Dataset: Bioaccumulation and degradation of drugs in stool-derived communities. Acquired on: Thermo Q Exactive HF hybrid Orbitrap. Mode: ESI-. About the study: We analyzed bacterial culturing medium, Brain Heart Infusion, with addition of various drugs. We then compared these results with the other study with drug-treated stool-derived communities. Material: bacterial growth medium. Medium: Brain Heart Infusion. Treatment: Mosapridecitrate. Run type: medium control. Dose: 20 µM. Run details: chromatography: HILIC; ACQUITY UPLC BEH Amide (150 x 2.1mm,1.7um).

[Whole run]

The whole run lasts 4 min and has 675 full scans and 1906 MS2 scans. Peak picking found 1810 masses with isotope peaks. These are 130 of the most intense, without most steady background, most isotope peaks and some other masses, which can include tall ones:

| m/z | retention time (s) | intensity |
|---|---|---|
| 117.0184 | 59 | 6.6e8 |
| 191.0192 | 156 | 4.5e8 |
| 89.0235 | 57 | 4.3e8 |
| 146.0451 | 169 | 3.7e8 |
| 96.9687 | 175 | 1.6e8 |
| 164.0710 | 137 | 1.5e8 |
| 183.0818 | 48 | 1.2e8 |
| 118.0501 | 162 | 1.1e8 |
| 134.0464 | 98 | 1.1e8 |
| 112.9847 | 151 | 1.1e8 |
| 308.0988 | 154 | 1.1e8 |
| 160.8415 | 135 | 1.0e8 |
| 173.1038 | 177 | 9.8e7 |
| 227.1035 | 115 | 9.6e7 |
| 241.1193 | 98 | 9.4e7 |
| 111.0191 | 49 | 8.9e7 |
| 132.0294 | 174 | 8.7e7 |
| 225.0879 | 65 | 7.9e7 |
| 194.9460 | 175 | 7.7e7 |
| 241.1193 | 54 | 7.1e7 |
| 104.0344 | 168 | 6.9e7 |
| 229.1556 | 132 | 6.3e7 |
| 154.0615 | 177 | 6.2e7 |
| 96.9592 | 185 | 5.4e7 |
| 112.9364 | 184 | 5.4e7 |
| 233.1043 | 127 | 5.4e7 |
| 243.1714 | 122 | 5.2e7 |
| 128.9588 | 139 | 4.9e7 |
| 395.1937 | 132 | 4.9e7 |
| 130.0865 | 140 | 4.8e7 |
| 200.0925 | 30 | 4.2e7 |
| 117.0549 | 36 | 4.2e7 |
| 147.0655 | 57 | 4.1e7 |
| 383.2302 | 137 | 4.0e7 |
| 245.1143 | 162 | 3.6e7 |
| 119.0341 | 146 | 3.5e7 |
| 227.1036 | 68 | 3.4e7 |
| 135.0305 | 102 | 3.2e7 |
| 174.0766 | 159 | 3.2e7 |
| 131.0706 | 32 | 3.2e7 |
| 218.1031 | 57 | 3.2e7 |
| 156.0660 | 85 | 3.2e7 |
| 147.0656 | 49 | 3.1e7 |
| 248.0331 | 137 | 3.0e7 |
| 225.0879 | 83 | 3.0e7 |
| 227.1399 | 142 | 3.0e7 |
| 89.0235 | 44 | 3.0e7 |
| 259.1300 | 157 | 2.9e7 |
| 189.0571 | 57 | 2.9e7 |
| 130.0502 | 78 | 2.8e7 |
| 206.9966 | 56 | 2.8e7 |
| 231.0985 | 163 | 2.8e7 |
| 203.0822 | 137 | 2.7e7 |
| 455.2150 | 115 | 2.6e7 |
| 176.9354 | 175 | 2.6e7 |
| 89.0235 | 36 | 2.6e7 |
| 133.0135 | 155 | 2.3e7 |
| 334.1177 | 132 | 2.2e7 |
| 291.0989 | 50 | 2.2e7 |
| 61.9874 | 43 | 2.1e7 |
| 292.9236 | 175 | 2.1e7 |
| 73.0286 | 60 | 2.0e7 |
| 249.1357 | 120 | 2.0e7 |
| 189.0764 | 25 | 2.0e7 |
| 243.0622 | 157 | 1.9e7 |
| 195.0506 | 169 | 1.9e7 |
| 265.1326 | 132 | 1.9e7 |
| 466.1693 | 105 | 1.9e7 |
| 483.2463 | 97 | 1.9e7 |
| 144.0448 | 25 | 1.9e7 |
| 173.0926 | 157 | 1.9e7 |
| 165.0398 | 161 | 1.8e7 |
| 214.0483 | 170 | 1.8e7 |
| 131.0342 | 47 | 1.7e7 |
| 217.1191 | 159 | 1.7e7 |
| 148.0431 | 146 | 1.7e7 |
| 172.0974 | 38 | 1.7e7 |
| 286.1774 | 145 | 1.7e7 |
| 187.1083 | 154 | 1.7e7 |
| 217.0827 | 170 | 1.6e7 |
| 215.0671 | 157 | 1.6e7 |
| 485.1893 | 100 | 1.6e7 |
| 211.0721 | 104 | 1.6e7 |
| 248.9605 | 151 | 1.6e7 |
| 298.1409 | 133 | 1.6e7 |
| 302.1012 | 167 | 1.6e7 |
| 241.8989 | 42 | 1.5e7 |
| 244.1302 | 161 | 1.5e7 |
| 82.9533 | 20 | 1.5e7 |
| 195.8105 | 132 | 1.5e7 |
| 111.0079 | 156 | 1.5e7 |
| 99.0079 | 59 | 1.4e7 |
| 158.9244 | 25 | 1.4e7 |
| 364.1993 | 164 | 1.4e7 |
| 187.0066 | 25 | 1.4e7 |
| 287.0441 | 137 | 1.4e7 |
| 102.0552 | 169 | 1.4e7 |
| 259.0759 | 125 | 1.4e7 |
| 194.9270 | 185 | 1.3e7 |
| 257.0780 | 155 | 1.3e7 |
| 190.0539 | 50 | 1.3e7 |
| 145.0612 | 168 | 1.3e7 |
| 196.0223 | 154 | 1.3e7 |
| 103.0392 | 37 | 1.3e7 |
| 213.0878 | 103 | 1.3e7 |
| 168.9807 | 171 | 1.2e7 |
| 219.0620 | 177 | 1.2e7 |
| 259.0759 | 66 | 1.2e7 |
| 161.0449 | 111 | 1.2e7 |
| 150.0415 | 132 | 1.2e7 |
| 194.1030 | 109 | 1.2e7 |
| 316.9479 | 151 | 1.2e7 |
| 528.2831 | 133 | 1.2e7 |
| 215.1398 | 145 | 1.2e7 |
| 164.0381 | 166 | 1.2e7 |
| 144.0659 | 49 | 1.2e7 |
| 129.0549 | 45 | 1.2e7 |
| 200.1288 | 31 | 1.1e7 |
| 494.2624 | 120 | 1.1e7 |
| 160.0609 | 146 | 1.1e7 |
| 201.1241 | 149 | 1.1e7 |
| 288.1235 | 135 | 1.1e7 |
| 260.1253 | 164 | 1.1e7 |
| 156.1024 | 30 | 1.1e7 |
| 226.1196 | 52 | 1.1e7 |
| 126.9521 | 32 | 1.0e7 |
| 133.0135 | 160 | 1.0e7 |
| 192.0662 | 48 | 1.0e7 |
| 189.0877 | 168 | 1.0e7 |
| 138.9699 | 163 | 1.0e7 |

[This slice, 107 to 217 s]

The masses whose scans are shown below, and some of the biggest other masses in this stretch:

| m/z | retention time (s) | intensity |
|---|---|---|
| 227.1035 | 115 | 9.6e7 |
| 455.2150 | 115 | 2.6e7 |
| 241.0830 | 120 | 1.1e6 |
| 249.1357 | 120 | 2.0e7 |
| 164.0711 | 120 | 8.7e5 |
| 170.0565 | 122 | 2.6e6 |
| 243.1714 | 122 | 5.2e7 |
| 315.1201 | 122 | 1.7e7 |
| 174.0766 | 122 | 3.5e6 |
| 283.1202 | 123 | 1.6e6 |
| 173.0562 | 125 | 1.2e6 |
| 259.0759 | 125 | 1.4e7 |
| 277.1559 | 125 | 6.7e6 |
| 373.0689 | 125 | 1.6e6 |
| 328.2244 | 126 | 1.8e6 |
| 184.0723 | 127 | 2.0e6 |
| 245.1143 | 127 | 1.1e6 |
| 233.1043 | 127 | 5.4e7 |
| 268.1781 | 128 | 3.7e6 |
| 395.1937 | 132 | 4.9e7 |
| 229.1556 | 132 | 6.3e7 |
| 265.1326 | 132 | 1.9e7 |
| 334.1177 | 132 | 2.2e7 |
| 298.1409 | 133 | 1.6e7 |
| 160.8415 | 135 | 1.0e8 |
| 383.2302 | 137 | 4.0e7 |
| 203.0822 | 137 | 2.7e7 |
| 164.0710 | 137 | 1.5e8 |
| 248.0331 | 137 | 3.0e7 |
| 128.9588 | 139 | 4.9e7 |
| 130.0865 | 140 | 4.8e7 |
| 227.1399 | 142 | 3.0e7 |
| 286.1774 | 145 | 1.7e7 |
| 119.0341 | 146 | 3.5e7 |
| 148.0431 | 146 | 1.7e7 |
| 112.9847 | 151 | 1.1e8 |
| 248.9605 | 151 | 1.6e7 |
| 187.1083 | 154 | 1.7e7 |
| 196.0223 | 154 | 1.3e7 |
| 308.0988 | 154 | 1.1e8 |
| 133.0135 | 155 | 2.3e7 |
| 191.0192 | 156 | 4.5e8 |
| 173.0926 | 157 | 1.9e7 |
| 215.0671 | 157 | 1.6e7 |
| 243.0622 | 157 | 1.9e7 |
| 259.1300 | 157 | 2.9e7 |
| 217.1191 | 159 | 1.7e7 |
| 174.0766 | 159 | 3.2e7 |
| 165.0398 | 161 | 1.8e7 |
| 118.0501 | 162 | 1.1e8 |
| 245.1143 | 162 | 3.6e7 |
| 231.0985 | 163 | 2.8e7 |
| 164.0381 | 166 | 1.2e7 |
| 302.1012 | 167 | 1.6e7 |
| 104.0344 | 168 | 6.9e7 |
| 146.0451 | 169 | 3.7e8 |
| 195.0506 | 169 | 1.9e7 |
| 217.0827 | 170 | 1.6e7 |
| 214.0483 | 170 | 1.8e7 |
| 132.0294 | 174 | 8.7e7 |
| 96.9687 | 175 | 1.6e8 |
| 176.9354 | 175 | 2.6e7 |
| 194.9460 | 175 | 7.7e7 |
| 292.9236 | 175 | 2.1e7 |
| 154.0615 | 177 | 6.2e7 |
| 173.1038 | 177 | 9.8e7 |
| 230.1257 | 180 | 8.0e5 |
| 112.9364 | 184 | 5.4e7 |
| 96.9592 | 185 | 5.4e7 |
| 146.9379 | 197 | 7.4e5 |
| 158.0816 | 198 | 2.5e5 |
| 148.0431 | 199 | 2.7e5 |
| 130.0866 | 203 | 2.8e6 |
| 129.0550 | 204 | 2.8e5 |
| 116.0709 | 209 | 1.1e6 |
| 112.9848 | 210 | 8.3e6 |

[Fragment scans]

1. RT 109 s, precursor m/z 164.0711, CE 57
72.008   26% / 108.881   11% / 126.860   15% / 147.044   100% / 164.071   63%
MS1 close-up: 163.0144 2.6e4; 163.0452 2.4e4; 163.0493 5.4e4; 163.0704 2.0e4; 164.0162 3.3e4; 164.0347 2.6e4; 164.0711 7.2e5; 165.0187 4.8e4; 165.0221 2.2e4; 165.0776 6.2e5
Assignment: Likely formula C9H11NO2 ([M-H]-, ion C9H10NO2-). Confidence 0.95.
Assigned peaks: m/z 72.008 C2H2NO2- loss of C7H8; m/z 147.044 C9H7O2- loss of NH3; m/z 164.071 C9H10NO2- (precursor)
Structure candidates for C9H11NO2 [M-H]-, most likely first: Phenylalanine, NC(Cc1ccccc1)C(=O)O (0.41); something else (0.59)

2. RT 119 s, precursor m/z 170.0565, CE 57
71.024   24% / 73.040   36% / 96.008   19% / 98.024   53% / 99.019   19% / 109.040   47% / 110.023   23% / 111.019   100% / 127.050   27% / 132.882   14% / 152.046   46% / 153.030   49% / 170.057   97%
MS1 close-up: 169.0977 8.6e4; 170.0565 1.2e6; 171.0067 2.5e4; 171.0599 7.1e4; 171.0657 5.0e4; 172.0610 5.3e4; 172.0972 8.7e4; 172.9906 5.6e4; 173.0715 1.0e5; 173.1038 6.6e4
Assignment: Ion formula C6H8N3O3-; adduct and structure open. Confidence 1.00. Likely class: Carboxylic acids and derivatives.
Assigned peaks: m/z 71.024 C2H3N2O- loss of C4H5NO2; m/z 73.040 C2H5N2O- loss of C4H3NO2; m/z 96.008 C4H2NO2- loss of C2H6N2O; m/z 98.024 C4H4NO2- loss of C2H4N2O; m/z 99.019 C3H3N2O2- loss of C3H5NO; m/z 109.040 C5H5N2O- loss of CH3NO2; m/z 110.023 C5H4NO2- loss of CH4N2O; m/z 111.019 C4H3N2O2- loss of C2H5NO; m/z 127.050 C5H7N2O2- loss of HNCO; m/z 152.046 C6H6N3O2- loss of H2O; m/z 153.030 C6H5N2O3- loss of NH3; m/z 170.057 C6H8N3O3- (precursor)

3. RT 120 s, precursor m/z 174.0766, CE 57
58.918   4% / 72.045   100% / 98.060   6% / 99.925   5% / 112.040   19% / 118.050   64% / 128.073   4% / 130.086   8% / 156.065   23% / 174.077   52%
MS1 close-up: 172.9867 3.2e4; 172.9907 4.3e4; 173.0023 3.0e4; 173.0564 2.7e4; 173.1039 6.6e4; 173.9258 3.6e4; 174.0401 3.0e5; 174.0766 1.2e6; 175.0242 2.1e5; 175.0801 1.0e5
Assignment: Ion formula C7H12NO4-; adduct and structure open. Confidence 1.00. Likely class: Carboxylic acids and derivatives.
Assigned peaks: m/z 72.045 C3H6NO- loss of C4H6O3; m/z 98.060 C5H8NO- loss of C2H4O3; m/z 112.040 C5H6NO2- loss of C2H6O2; m/z 118.050 C4H8NO3- loss of C3H4O; m/z 130.086 C6H12NO2- loss of CO2; m/z 156.065 C7H10NO3- loss of H2O; m/z 174.077 C7H12NO4- (precursor)

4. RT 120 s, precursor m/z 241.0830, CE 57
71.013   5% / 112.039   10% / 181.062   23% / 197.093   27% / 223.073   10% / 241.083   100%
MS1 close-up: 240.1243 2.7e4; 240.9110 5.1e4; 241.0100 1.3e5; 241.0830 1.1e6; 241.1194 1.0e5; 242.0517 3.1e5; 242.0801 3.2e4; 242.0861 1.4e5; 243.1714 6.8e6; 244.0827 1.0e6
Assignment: Ion formula probably C10H13N2O5-. Confidence 0.65.
Assigned peaks: m/z 71.013 C3H3O2- loss of C7H10N2O3; m/z 112.039 C5H6NO2- loss of C5H7NO3; m/z 181.062 C8H9N2O3- loss of C2H4O2; m/z 197.093 C9H13N2O3- loss of CO2; m/z 223.073 C10H11N2O4- loss of H2O; m/z 241.083 C10H13N2O5- (precursor)

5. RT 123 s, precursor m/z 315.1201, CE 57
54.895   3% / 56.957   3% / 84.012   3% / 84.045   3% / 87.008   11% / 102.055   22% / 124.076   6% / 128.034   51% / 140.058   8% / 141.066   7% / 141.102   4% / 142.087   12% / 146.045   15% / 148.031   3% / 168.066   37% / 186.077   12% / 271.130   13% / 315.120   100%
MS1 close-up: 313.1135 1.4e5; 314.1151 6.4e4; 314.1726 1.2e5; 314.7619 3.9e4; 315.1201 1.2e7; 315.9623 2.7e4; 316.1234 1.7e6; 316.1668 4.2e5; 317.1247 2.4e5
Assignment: Ion formula C13H19N2O7-; adduct and structure open. Confidence 1.00. Likely class: Carboxylic acids and derivatives.
Assigned peaks: m/z 84.045 C4H6NO-; m/z 87.008 C3H3O3-; m/z 102.055 C4H8NO2-; m/z 124.076 C7H10NO- loss of C6H9NO6; m/z 128.034 C5H6NO3- loss of C8H13NO4; m/z 141.066 C6H9N2O2- loss of C7H10O5; m/z 141.102 C7H13N2O- loss of C6H6O6; m/z 142.087 C7H12NO2- loss of C6H7NO5; m/z 146.045 C5H8NO4- loss of C8H11NO3; m/z 168.066 C8H10NO3- loss of C5H9NO4; m/z 186.077 C8H12NO4- loss of C5H7NO3; m/z 271.130 C12H19N2O5- loss of CO2; m/z 315.120 C13H19N2O7- (precursor)

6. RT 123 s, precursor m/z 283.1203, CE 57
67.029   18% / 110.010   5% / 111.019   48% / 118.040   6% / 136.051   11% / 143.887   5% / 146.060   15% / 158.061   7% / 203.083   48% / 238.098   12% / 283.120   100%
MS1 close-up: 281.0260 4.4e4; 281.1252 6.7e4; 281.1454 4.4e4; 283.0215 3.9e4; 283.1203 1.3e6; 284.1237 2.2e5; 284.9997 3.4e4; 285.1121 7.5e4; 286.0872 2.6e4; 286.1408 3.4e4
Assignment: Ion formula C15H15N4O2-; adduct and structure open. Confidence 0.91. Likely class: Carboxylic acids and derivatives.
Assigned peaks: m/z 67.029 C3H3N2-; m/z 111.019 C4H3N2O2- loss of C11H12N2; m/z 118.040 C6H4N3- loss of C9H11NO2; m/z 136.051 C6H6N3O- loss of C9H9NO; m/z 146.060 C9H8NO- loss of C6H7N3O; m/z 158.061 C10H8NO- loss of C5H7N3O; m/z 203.083 C11H11N2O2- loss of C4H4N2; m/z 238.098 C14H12N3O- loss of CH3NO; m/z 283.120 C15H15N4O2- (precursor)

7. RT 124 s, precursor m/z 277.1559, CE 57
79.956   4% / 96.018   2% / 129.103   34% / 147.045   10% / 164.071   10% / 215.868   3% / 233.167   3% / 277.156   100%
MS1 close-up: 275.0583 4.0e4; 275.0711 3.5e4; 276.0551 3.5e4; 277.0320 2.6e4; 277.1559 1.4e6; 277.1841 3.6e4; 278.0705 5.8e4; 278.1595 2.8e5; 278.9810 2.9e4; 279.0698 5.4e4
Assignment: Ion formula C15H21N2O3-; adduct and structure open. Confidence 1.00. Likely class: Carboxylic acids and derivatives.
Assigned peaks: m/z 129.103 C6H13N2O- loss of C9H8O2; m/z 147.045 C9H7O2- loss of C6H14N2O; m/z 164.071 C9H10NO2- loss of C6H11NO; m/z 233.167 C14H21N2O- loss of CO2; m/z 277.156 C15H21N2O3- (precursor)

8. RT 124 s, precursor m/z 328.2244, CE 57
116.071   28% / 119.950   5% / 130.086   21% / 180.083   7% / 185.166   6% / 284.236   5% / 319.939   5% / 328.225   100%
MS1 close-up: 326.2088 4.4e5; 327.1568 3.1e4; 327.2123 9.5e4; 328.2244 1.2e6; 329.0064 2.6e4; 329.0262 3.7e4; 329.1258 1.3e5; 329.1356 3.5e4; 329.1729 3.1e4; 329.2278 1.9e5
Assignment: Likely formula C16H31N3O4 ([M-H]-, ion C16H30N3O4-). Confidence 0.96.
Assigned peaks: m/z 116.071 C5H10NO2-; m/z 130.086 C6H12NO2- loss of C10H18N2O2; m/z 185.166 C10H21N2O- loss of C6H9NO3; m/z 328.225 C16H30N3O4- (precursor)
Structure candidates for C16H31N3O4 [M-H]-, most likely first: Val-Ile-Val, CCC(C)C(NC(=O)C(N)C(C)C)C(=O)NC(C(=O)O)C(C)C (0.04); Val-Val-Ile, CCC(C)C(NC(=O)C(NC(=O)C(N)C(C)C)C(C)C)C(=O)O (0.03); Val-Leu-Val, CC(C)CC(NC(=O)C(N)C(C)C)C(=O)NC(C(=O)O)C(C)C (0.03); something else (0.90)

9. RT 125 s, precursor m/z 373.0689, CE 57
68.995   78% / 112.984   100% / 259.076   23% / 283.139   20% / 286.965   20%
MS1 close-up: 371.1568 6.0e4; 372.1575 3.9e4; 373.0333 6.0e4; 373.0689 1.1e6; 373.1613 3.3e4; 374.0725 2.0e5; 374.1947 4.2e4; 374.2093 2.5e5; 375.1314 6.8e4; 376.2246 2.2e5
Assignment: Ion formula C12H16F3N2O6S-; adduct and structure open. Confidence 0.98. Likely class: Carboxylic acids and derivatives. Another ion of the same compound would help confirm this.
Assigned peaks: m/z 68.995 CF3-

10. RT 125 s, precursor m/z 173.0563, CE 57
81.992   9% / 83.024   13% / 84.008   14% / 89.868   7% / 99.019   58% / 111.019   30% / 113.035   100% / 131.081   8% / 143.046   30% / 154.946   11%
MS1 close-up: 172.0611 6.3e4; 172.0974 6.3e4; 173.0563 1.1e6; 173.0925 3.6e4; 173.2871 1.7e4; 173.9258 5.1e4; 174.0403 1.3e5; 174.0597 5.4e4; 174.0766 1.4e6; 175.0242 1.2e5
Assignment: Ion formula C6H9N2O4-; adduct and structure open. Confidence 1.00.
Assigned peaks: m/z 81.992 C3NO2- loss of C3H9NO2; m/z 83.024 C3H3N2O- loss of C3H6O3; m/z 84.008 C3H2NO2- loss of C3H7NO2; m/z 99.019 C3H3N2O2- loss of C3H6O2; m/z 111.019 C4H3N2O2- loss of C2H6O2; m/z 113.035 C4H5N2O2- loss of C2H4O2; m/z 143.046 C5H7N2O3- loss of CH2O

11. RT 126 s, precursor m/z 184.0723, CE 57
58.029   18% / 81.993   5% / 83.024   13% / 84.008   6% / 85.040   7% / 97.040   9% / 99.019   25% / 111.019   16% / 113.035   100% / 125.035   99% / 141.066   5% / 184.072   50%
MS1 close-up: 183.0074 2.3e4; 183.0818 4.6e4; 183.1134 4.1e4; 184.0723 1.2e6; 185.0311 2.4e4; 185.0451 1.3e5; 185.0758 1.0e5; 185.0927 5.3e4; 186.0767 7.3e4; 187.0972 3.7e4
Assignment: Ion formula C7H10N3O3-; adduct and structure open. Confidence 1.00. Likely class: Carboxylic acids and derivatives.
Assigned peaks: m/z 58.029 C2H4NO- loss of C5H6N2O2; m/z 81.993 C3NO2- loss of C4H10N2O; m/z 83.024 C3H3N2O- loss of C4H7NO2; m/z 84.008 C3H2NO2- loss of C4H8N2O; m/z 85.040 C3H5N2O- loss of C4H5NO2; m/z 97.040 C4H5N2O- loss of C3H5NO2; m/z 99.019 C3H3N2O2- loss of C4H7NO; m/z 111.019 C4H3N2O2- loss of C3H7NO; m/z 113.035 C4H5N2O2- loss of C3H5NO; m/z 125.035 C5H5N2O2- loss of C2H5NO; m/z 141.066 C6H9N2O2- loss of HNCO; m/z 184.072 C7H10N3O3- (precursor)

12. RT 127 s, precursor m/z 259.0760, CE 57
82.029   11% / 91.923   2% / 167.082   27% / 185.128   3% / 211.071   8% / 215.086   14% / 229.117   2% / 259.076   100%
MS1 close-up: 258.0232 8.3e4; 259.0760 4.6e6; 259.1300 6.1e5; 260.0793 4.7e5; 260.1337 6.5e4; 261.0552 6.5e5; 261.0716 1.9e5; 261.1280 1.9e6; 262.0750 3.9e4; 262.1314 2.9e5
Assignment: [M-H]- of C10H16N2O4S; probably PyroGlu-Met, CSCCC(NC(=O)C1CCC(=O)N1)C(=O)O or a near isomer. Confidence 0.71. Likely class: Carboxylic acids and derivatives.
Assigned peaks: m/z 82.029 C4H4NO- loss of C6H11NO3S; m/z 167.082 C8H11N2O2- loss of C2H4O2S; m/z 211.071 C9H11N2O4- loss of CH4S; m/z 215.086 C9H15N2O2S- loss of CO2; m/z 259.076 C10H15N2O4S- (precursor)

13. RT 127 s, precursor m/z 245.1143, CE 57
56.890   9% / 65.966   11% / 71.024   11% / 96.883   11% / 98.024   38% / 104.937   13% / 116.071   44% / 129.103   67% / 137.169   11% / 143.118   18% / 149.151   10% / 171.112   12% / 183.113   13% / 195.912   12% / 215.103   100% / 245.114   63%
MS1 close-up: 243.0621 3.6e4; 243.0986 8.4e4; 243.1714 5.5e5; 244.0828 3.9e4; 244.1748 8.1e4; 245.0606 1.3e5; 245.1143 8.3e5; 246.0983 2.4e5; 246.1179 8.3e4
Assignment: Likely formula C10H18N2O5 ([M-H]-, ion C10H17N2O5-). Confidence 0.96. Likely class: Carboxylic acids and derivatives.
Assigned peaks: m/z 71.024 C2H3N2O- loss of C8H14O4; m/z 98.024 C4H4NO2- loss of C6H13NO3; m/z 116.071 C5H10NO2- loss of C5H7NO3; m/z 129.103 C6H13N2O- loss of C4H4O4; m/z 143.118 C7H15N2O- loss of C3H2O4; m/z 171.112 C8H15N2O2- loss of C2H2O3; m/z 183.113 C9H15N2O2- loss of CH2O3; m/z 215.103 C9H15N2O4- loss of CH2O; m/z 245.114 C10H17N2O5- (precursor)
Structure candidates for C10H18N2O5 [M-H]-, most likely first: CC(=O)NC(CO)C(=O)NC(C(=O)O)C(C)C (in silico) (0.17); something else (0.83)

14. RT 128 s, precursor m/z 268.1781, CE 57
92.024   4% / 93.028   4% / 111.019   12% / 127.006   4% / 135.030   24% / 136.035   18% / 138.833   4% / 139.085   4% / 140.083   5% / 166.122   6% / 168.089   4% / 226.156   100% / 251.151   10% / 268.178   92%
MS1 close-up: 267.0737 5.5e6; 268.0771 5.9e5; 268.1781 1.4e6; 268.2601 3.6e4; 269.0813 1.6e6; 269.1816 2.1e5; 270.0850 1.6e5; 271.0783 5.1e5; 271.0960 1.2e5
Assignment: Ion formula probably C12H22N5O2-. Confidence 0.83. Likely class: Carboxylic acids and derivatives.
Assigned peaks: m/z 111.019 C4H3N2O2- loss of C8H19N3; m/z 135.030 C5H3N4O-; m/z 140.083 C6H10N3O- loss of C6H12N2O; m/z 166.122 C10H16NO- loss of C2H6N4O; m/z 168.089 C6H10N5O- loss of C6H12O; m/z 226.156 C11H20N3O2- loss of CH2N2; m/z 251.151 C12H19N4O2- loss of NH3; m/z 268.178 C12H22N5O2- (precursor)

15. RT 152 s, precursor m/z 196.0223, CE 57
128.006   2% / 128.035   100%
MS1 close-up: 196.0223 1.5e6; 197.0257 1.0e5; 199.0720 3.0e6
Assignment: Ion formula C6H7NNaO5-; adduct and structure open. Another ion of the same compound would help confirm this. Confidence 0.97.
Assigned peaks: m/z 128.035 C5H6NO3- loss of CHNaO2

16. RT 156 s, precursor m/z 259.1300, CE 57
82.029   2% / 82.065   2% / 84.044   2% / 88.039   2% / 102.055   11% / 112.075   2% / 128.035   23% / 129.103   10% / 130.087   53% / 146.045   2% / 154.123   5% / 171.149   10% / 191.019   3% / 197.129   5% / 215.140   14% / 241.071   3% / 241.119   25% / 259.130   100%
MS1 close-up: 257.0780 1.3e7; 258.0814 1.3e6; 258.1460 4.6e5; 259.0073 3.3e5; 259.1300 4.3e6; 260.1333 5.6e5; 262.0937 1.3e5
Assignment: Ion formula C11H19N2O5-; adduct and structure open. Confidence 1.00. Likely class: Carboxylic acids and derivatives.
Assigned peaks: m/z 82.065 C5H8N- loss of C6H11NO5; m/z 88.039 C3H6NO2- loss of C8H13NO3; m/z 102.055 C4H8NO2- loss of C7H11NO3; m/z 128.035 C5H6NO3- loss of C6H13NO2; m/z 129.103 C6H13N2O- loss of C5H6O4; m/z 130.087 C6H12NO2- loss of C5H7NO3; m/z 154.123 C9H16NO- loss of C2H3NO4; m/z 171.149 C9H19N2O- loss of C2O4; m/z 197.129 C10H17N2O2- loss of CH2O3; m/z 215.140 C10H19N2O3- loss of CO2; m/z 241.119 C11H17N2O4- loss of H2O; m/z 259.130 C11H19N2O5- (precursor)

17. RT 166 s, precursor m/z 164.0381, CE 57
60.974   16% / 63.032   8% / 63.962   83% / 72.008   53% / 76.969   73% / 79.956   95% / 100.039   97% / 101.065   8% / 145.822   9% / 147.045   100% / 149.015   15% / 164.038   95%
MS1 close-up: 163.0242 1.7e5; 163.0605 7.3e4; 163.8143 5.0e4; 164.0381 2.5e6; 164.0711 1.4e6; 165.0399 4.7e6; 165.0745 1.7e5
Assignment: C5H10NO3S- fits the precursor's mass; [M-H]- of C5H11NO3S. Structure not assigned.
Assigned peaks: m/z 60.974 CHOS- loss of C4H9NO2; m/z 72.008 C2H2NO2- loss of C3H8OS; m/z 76.969 CHO2S- loss of C4H9NO; m/z 100.039 C4H6NO2- loss of CH4OS; m/z 164.038 C5H10NO3S- (precursor)

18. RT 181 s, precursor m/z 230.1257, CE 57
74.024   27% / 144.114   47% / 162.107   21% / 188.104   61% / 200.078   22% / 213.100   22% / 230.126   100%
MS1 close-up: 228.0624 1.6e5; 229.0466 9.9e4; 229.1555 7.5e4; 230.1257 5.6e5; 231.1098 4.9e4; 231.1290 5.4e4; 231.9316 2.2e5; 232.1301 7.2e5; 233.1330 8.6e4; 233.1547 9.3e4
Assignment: Ion formula C8H16N5O3-; adduct and structure open. Confidence 1.00. Likely class: Carboxylic acids and derivatives.
Assigned peaks: m/z 74.024 C2H4NO2- loss of C6H12N4O; m/z 144.114 C6H14N3O- loss of C2H2N2O2; m/z 188.104 C7H14N3O3- loss of CH2N2; m/z 200.078 C6H10N5O3- loss of C2H6; m/z 213.100 C8H13N4O3- loss of NH3; m/z 230.126 C8H16N5O3- (precursor)

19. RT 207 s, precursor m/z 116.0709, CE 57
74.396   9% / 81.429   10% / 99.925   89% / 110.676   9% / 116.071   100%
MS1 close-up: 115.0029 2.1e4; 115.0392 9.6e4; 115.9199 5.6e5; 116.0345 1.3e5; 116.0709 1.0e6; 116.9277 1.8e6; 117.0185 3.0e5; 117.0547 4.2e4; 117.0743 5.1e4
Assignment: Ion formula probably C5H10NO2-. A better scan would help confirm this.

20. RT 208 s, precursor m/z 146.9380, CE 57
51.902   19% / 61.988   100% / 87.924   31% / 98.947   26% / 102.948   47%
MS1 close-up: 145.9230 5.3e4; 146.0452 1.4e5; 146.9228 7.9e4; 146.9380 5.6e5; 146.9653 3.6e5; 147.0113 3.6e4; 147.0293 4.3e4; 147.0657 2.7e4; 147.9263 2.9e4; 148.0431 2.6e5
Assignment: Likely inorganic or metal-containing ion. Confidence 0.65. The spectrum may be mixed.

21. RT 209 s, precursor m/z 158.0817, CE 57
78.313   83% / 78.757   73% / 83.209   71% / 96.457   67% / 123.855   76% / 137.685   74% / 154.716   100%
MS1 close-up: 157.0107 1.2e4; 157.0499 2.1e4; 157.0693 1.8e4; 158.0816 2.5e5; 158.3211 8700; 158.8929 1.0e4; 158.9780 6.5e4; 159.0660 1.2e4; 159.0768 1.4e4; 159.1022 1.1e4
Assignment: Ion formula probably C7H12NO3-. A better scan would help confirm this. Some main peaks are unassigned, so the spectrum may be mixed.

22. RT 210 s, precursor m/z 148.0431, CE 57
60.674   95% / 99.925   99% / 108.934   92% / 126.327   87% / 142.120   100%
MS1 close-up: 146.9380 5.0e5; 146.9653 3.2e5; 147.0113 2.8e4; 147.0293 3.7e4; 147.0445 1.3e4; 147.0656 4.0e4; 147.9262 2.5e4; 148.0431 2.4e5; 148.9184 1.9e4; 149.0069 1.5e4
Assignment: Ion formula probably C5H10NO2S-. Some main peaks are unassigned, so the spectrum may be mixed.

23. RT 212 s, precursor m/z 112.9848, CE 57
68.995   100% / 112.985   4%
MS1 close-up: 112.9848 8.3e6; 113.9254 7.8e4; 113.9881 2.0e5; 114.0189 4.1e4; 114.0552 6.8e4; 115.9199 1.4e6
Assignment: [M-H]- of C2HF3O2; best candidate, uncertain: Trifluoroacetic acid, O=C(O)C(F)(F)F. A better scan would help confirm this. Confidence 0.55.
Assigned peaks: m/z 68.995 CF3- loss of CO2; m/z 112.985 C2F3O2- (precursor)
Structure candidates for C2HF3O2 [M-H]-, most likely first: Trifluoroacetic acid, O=C(O)C(F)(F)F (0.55); something else (0.45)

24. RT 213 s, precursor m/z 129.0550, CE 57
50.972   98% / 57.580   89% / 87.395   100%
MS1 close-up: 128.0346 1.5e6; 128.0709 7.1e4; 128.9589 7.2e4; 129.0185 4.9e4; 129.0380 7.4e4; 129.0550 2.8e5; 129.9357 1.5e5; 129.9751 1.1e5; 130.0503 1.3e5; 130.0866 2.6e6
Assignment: Ion formula probably C6H9O3-. A better scan would help confirm this. Some main peaks are unassigned, so the spectrum may be mixed.

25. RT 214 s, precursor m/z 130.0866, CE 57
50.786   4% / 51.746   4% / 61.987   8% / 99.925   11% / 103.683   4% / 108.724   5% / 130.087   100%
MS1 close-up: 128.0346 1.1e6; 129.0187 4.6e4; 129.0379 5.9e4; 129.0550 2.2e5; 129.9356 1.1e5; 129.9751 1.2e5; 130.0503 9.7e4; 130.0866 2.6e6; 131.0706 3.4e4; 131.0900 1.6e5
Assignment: Ion formula C6H12NO2-; adduct and structure open. A better scan would help confirm this.

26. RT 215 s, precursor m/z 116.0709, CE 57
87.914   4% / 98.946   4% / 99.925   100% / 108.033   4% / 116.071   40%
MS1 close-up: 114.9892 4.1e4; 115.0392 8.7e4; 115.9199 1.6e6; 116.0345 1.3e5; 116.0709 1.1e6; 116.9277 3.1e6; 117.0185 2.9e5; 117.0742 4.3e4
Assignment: Ion formula probably C5H10NO2-. The spectrum may be mixed.

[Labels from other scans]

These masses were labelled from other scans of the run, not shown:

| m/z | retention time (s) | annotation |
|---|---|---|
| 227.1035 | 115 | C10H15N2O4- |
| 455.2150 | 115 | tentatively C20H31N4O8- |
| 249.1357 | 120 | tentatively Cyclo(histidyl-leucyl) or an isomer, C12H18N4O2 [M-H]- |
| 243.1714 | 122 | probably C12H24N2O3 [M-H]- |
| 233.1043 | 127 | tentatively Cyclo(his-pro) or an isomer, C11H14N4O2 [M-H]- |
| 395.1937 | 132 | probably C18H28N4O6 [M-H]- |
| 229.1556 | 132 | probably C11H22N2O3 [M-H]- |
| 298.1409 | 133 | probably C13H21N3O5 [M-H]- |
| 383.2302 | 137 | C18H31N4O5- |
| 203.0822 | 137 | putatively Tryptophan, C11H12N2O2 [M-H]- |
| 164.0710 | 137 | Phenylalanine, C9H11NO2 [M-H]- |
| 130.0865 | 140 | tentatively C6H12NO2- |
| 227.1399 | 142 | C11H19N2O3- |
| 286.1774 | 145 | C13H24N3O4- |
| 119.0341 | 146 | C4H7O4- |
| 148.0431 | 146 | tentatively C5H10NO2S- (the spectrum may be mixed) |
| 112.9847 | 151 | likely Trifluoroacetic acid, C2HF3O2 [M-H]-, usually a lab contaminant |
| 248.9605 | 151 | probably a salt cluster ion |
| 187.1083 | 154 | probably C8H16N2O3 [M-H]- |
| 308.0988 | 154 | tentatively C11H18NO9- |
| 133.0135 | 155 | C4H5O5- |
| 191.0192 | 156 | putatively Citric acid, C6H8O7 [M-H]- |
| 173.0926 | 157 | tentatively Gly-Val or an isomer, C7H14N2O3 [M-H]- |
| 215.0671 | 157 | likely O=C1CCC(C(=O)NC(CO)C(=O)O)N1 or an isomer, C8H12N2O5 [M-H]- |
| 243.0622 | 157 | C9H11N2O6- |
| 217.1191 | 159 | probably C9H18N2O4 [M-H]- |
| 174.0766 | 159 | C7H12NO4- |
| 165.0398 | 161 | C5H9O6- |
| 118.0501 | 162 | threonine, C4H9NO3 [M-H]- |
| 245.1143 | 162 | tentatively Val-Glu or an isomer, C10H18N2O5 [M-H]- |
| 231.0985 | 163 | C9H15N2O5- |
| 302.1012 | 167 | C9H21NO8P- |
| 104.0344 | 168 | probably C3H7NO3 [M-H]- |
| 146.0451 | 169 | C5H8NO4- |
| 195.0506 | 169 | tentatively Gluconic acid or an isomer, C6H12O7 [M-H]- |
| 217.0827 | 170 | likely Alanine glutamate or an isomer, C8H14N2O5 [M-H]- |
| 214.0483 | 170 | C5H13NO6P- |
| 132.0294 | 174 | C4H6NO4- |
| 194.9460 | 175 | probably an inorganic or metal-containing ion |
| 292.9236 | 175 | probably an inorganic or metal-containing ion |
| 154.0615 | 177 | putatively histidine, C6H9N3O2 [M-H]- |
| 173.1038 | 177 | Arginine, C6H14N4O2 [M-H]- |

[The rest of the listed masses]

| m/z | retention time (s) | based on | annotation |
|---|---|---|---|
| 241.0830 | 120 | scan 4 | tentatively C10H13N2O5- |
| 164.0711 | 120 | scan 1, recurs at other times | probably C9H11NO2 [M-H]- (perhaps background, or a peak's tail) |
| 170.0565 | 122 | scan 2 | C6H8N3O3- |
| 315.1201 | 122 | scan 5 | C13H19N2O7- |
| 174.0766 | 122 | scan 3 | C7H12NO4- |
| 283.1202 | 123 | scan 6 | C15H15N4O2- |
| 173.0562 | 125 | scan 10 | C6H9N2O4- |
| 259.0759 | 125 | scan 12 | likely PyroGlu-Met or an isomer, C10H16N2O4S [M-H]- |
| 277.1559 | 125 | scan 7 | C15H21N2O3- |
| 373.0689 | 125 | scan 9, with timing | probably [M+CF3COO]- of the molecule that gives 259.0759 (likely PyroGlu-Met or an isomer) |
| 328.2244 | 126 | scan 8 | probably C16H31N3O4 [M-H]- |
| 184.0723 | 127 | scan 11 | C7H10N3O3- |
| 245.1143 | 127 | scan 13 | probably C10H18N2O5 [M-H]- |
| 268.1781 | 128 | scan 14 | tentatively C12H22N5O2- |
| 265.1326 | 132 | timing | probably [M+Cl]- of the molecule that gives 229.1556 (C11H22N2O3) |
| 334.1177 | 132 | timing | probably [M+Cl]- of the molecule that gives 298.1409 (C13H21N3O5) |
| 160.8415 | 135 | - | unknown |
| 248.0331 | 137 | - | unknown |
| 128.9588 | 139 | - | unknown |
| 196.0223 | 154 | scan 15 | probably C6H7NNaO5- |
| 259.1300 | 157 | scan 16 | C11H19N2O5- |
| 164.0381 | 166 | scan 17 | probably C5H11NO3S [M-H]- |
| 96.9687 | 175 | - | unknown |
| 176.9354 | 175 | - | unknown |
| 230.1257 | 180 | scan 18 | C8H16N5O3- |
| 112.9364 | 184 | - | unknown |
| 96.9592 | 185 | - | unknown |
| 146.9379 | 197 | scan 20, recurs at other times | probably an inorganic or metal-containing ion (perhaps background, or a peak's tail) |
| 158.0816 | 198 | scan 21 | tentatively C7H12NO3- (the spectrum may be mixed) |
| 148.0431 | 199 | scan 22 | tentatively C5H10NO2S- (the spectrum may be mixed) |
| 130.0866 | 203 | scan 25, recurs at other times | probably C6H12NO2- (perhaps background, or a peak's tail) |
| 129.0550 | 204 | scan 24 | tentatively C6H9O3- (the spectrum may be mixed) |
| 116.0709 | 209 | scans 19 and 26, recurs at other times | tentatively C5H10NO2- (perhaps background, or a peak's tail) |
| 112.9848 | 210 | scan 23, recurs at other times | tentatively Trifluoroacetic acid, C2HF3O2 [M-H]-, usually a lab contaminant (perhaps background, or a peak's tail) |

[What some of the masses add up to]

- At 125 s, 2 masses probably come from one molecule, likely PyroGlu-Met or an isomer (C10H16N2O4S): 259.0759 [M-H]- and 373.0689 [M+CF3COO]-.
- At 132 s, 2 masses probably come from one molecule, C11H22N2O3: 229.1556 [M-H]- and 265.1326 [M+Cl]-.
- At 133 s, 2 masses probably come from one molecule, C13H21N3O5: 298.1409 [M-H]- and 334.1177 [M+Cl]-.